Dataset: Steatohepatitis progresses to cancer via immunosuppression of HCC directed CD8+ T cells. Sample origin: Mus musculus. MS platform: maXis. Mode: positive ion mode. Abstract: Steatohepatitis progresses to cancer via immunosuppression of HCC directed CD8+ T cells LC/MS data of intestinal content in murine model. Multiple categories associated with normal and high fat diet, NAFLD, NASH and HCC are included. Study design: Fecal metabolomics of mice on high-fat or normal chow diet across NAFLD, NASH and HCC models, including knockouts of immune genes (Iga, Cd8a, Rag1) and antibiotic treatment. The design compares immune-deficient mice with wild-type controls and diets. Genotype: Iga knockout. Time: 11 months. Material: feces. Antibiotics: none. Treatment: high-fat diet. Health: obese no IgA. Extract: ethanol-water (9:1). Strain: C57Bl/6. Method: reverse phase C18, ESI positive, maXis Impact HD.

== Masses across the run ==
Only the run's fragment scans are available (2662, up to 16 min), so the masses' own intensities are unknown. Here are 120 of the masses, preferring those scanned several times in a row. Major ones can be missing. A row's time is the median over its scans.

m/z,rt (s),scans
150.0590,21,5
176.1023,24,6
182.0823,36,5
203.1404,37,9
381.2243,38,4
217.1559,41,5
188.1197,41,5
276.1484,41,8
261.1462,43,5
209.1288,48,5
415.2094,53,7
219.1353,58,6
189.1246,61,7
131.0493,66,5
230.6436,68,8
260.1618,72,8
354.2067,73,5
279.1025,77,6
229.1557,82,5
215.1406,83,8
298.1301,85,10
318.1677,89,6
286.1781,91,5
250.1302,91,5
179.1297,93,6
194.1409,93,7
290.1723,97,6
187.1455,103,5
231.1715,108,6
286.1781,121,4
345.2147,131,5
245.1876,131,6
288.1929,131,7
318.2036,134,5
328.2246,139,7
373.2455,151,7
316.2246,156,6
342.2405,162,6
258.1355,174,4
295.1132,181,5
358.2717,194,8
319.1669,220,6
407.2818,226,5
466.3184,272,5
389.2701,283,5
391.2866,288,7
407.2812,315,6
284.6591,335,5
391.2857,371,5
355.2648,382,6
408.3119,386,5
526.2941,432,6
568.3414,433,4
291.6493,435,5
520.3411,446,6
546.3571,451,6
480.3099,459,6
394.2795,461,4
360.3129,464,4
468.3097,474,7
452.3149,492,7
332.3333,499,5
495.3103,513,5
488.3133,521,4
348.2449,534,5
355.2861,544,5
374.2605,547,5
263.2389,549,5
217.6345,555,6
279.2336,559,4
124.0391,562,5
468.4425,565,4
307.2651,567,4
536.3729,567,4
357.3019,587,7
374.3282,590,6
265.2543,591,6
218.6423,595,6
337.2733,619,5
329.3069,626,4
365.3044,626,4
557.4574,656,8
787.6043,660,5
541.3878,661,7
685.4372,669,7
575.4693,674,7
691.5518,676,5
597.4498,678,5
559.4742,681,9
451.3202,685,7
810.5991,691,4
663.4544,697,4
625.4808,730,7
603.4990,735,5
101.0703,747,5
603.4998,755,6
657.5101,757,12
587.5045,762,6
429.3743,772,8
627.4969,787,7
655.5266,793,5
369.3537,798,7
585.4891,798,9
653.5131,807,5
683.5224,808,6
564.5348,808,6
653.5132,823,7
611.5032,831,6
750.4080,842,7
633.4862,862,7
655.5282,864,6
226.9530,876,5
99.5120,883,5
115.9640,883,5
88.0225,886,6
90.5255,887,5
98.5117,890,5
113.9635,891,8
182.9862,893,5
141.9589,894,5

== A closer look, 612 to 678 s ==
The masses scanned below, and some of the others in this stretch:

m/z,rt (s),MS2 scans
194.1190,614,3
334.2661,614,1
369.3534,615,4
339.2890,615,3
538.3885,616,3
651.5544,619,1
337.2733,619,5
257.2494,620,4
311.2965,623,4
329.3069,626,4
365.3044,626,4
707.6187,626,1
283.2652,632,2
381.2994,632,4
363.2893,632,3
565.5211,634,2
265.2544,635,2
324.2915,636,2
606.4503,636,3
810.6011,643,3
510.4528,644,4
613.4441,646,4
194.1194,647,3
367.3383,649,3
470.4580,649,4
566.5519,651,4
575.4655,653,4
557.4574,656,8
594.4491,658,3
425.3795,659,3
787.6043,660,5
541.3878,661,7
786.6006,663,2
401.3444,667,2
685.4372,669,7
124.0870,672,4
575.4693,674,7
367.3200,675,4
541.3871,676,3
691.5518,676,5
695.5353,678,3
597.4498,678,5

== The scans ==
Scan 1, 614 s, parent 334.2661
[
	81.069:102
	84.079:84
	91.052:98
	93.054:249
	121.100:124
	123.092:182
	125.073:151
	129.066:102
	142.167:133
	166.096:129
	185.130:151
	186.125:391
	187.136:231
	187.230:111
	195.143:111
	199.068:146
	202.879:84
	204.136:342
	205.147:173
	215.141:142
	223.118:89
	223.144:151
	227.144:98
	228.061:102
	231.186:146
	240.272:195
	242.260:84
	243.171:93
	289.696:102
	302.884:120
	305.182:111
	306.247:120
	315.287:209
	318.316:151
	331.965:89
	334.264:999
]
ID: By mass alone: 129.066 C5H9N2O2+, 123.092 C7H11N2+, 93.054 C3H9O3+. Formula: undetermined. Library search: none.

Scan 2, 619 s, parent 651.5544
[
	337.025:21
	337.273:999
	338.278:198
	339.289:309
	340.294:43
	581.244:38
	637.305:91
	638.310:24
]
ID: Composition C38H76NaO6+; not identified further. Confidence 0.95.

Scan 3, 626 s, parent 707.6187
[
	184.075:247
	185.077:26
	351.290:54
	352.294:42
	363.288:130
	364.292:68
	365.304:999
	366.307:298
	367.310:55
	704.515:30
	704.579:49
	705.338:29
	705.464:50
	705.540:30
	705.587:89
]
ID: Composition C42H84NaO6+; not identified further. Confidence 0.98.
Peak formulas, by exact mass:
- 351.290 = C22H39O3+

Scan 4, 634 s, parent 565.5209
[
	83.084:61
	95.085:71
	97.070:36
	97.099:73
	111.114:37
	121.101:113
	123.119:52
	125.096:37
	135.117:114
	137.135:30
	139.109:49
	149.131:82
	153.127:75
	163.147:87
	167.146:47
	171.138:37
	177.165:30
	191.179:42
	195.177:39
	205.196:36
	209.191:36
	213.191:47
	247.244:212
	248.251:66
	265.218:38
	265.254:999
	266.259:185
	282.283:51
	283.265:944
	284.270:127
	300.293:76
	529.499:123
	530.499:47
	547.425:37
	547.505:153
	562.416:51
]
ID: Composition C36H69O4+; not identified further. Confidence 1.00.
Peak formulas, by exact mass:
- 529.499 = C36H65O2+ loss of 2 H2O
- 283.265 = C18H35O2+
- 265.254 = C18H33O+
- 247.244 = C18H31+
- 191.179 = C14H23+
- 163.147 = C12H19+
- 153.127 = C10H17O+
- 135.117 = C10H15+
- 121.101 = C9H13+
- 95.085 = C7H11+

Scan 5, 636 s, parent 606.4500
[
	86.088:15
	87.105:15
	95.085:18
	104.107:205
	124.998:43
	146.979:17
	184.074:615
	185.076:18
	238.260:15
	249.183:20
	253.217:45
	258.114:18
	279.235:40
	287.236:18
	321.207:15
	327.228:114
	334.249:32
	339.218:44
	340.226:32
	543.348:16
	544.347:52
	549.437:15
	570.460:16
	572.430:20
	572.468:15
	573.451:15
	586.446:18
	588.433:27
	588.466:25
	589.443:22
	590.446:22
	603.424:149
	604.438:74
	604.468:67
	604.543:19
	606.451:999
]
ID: Likely the lipid LPC 24:1 (C32H64NO7P, [M+H]+). Confidence 0.76.
Peak formulas, by exact mass:
- 606.451 = precursor
- 340.226 = C15H35NO5P+
- 334.249 = C17H37NO3P+
- 327.228 = C15H36O5P+
- 253.217 = C16H29O2+
- 184.074 = C5H15NO4P+
- 104.107 = C5H14NO+

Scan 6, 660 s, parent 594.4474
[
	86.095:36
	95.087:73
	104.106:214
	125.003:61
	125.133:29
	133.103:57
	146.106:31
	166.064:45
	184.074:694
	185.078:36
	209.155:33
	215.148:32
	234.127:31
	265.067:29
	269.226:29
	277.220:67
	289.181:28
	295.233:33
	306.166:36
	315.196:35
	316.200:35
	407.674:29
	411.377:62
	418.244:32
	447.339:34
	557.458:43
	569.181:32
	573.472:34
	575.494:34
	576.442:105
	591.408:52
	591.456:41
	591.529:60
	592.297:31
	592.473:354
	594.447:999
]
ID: C31H65NO7P+; most likely C31H64NO7P as [M+H]+. No structure assigned. A better scan would help confirm this. Confidence 0.72.
Peak formulas, by exact mass:
- 594.447 = precursor
- 576.442 = C31H63NO6P+ loss of H2O
- 315.196 = C20H27O3+
- 289.181 = C18H25O3+
- 269.226 = C20H29+
- 209.155 = C13H21O2+
- 184.074 = C5H15NO4P+
- 125.133 = C9H17+
- 104.106 = C5H14NO+

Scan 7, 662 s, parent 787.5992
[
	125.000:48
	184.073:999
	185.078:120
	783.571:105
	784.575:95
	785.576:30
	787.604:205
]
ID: Best ion formula, uncertain: C43H84N2O8P+. Another ion of the same compound would help confirm this. Confidence 0.65.
Peak formulas, by exact mass:
- 787.604 = precursor
- 184.073 = C5H15NO4P+
- 125.000 = C2H6O4P+

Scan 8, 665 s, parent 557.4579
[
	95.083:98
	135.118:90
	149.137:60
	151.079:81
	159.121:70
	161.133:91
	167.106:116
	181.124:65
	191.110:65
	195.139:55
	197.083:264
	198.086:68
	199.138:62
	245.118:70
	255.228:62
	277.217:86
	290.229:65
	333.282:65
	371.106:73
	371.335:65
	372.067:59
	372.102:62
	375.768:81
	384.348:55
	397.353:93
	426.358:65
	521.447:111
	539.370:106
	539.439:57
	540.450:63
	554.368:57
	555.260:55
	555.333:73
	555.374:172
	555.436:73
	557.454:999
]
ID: Best ion formula, uncertain: C36H61O4+.

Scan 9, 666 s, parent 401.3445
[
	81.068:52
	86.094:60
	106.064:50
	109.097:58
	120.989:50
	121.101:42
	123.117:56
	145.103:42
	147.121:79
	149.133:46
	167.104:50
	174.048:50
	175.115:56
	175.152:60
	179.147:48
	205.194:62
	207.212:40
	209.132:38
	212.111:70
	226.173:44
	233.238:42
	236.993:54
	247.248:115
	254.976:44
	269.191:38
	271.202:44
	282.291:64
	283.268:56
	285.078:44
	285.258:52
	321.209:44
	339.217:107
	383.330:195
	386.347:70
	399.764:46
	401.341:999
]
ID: Best ion formula, uncertain: C27H45O2+.

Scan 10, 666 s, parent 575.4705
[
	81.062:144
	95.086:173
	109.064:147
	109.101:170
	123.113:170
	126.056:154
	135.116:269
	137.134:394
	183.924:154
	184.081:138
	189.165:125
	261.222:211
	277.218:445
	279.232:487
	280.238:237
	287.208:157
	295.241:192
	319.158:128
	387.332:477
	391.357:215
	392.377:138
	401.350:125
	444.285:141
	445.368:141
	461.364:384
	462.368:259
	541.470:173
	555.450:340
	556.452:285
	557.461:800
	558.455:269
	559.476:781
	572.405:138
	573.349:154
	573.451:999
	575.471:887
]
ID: Best ion formula, uncertain: C36H63O5+.

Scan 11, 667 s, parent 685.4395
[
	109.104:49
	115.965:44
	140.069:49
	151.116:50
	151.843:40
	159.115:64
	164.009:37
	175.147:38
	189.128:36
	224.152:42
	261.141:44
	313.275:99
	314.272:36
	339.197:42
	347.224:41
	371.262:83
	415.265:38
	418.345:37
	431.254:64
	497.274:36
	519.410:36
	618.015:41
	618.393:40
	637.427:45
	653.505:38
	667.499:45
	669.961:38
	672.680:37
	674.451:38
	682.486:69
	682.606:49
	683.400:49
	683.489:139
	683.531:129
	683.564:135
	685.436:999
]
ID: Composition C42H63NaO4P+; not identified further. Another ion of the same compound would help confirm this.

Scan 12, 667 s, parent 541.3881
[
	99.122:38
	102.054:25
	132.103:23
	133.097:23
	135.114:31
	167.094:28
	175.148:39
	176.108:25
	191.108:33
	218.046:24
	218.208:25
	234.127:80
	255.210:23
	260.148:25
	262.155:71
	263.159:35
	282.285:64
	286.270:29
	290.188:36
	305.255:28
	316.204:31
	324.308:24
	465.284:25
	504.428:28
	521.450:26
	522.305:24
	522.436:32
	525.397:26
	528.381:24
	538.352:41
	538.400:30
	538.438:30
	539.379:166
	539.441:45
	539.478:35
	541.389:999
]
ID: By mass alone: 133.097 C5H13N2O2+, 132.103 C6H14NO2+. Formula: undetermined. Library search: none.

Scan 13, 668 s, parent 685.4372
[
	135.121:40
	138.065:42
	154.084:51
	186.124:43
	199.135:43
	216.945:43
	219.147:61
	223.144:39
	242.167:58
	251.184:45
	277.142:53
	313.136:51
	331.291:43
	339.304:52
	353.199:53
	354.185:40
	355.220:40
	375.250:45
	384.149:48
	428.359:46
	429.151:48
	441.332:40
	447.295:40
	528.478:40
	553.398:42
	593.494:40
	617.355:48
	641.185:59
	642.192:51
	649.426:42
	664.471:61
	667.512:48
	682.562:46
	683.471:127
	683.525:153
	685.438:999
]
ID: Best ion formula, uncertain: C42H63NaO4P+. Another ion of the same compound would help confirm this.

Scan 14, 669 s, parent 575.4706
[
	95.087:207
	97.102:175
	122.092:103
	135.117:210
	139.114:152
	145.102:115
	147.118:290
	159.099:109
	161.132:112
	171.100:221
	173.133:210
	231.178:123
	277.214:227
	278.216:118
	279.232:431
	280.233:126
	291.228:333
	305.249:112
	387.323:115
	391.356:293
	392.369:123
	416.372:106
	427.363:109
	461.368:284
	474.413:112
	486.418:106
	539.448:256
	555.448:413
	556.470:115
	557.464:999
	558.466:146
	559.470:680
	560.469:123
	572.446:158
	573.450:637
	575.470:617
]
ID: Best ion formula, uncertain: C36H63O5+.

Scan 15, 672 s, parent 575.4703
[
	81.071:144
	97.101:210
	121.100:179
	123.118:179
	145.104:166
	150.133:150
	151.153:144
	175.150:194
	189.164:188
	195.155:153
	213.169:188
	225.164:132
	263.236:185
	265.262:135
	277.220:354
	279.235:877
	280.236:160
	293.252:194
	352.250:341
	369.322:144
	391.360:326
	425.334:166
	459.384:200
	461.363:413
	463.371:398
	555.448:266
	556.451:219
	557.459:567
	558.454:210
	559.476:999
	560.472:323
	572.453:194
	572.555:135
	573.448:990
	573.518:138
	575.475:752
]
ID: Mass differences fit H2O to 557.459. By mass alone: 97.101 C7H13+, 81.071 C6H9+. Formula: undetermined. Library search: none.

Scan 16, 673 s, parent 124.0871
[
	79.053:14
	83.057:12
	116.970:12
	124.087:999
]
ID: Composition C6H10N3+; not identified further. A better scan would help confirm this.

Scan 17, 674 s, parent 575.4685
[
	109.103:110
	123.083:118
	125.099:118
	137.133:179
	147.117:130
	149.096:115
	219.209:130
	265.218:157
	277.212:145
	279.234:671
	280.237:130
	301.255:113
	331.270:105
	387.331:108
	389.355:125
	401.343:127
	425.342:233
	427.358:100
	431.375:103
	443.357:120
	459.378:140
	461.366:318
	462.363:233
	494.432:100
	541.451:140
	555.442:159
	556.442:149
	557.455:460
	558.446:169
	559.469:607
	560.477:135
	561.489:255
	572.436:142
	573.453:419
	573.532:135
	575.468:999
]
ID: Best ion formula, uncertain: C36H63O5+. A better scan would help confirm this.

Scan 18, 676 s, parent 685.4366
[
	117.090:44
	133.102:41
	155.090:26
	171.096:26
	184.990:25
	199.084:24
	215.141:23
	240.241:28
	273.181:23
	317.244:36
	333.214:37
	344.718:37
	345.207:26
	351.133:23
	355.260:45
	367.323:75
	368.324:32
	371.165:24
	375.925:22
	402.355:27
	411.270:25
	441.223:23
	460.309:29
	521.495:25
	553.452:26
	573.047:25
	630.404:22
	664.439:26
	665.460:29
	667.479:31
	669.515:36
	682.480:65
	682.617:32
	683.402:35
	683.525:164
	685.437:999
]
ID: Composition C42H63NaO4P+; not identified further. Another ion of the same compound would help confirm this.

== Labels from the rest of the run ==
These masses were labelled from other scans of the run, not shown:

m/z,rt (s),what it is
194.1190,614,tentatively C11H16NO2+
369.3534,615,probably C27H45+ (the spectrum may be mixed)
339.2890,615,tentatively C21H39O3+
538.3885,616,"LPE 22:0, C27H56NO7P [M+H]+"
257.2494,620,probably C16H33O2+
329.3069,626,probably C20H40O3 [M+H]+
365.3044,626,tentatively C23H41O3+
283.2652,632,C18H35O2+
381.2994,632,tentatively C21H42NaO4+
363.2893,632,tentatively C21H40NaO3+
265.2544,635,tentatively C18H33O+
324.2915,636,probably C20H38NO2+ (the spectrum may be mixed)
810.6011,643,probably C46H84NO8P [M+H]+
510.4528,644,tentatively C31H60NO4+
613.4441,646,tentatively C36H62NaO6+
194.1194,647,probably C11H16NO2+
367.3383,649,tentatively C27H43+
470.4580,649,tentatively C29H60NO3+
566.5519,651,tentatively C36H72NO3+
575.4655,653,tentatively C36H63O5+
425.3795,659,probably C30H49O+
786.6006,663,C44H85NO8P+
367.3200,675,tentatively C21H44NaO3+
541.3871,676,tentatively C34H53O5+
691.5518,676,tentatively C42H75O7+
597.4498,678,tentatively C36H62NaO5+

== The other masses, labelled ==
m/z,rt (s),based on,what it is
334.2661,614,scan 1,not assigned
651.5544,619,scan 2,C38H76NaO6+
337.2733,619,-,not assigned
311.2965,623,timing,probably [M+H-H2O]+ of the molecule that gives 329.3069 (C20H40O3)
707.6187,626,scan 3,C42H84NaO6+
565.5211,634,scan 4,C36H69O4+
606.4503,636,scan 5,"likely LPC 24:1, C32H64NO7P [M+H]+"
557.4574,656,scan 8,tentatively C36H61O4+
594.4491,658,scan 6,probably C31H64NO7P [M+H]+
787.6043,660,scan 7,tentatively C43H84N2O8P+
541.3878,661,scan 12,not assigned
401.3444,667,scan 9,tentatively C27H45O2+
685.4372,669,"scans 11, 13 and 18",probably C42H63NaO4P+
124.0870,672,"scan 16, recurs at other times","probably C6H10N3+ (perhaps background, or a peak's tail)"
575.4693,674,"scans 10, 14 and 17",tentatively C36H63O5+
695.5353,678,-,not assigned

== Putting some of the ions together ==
- At 626 s, 2 masses probably come from one molecule, C20H40O3: 329.3069 [M+H]+ and 311.2965 [M+H-H2O]+.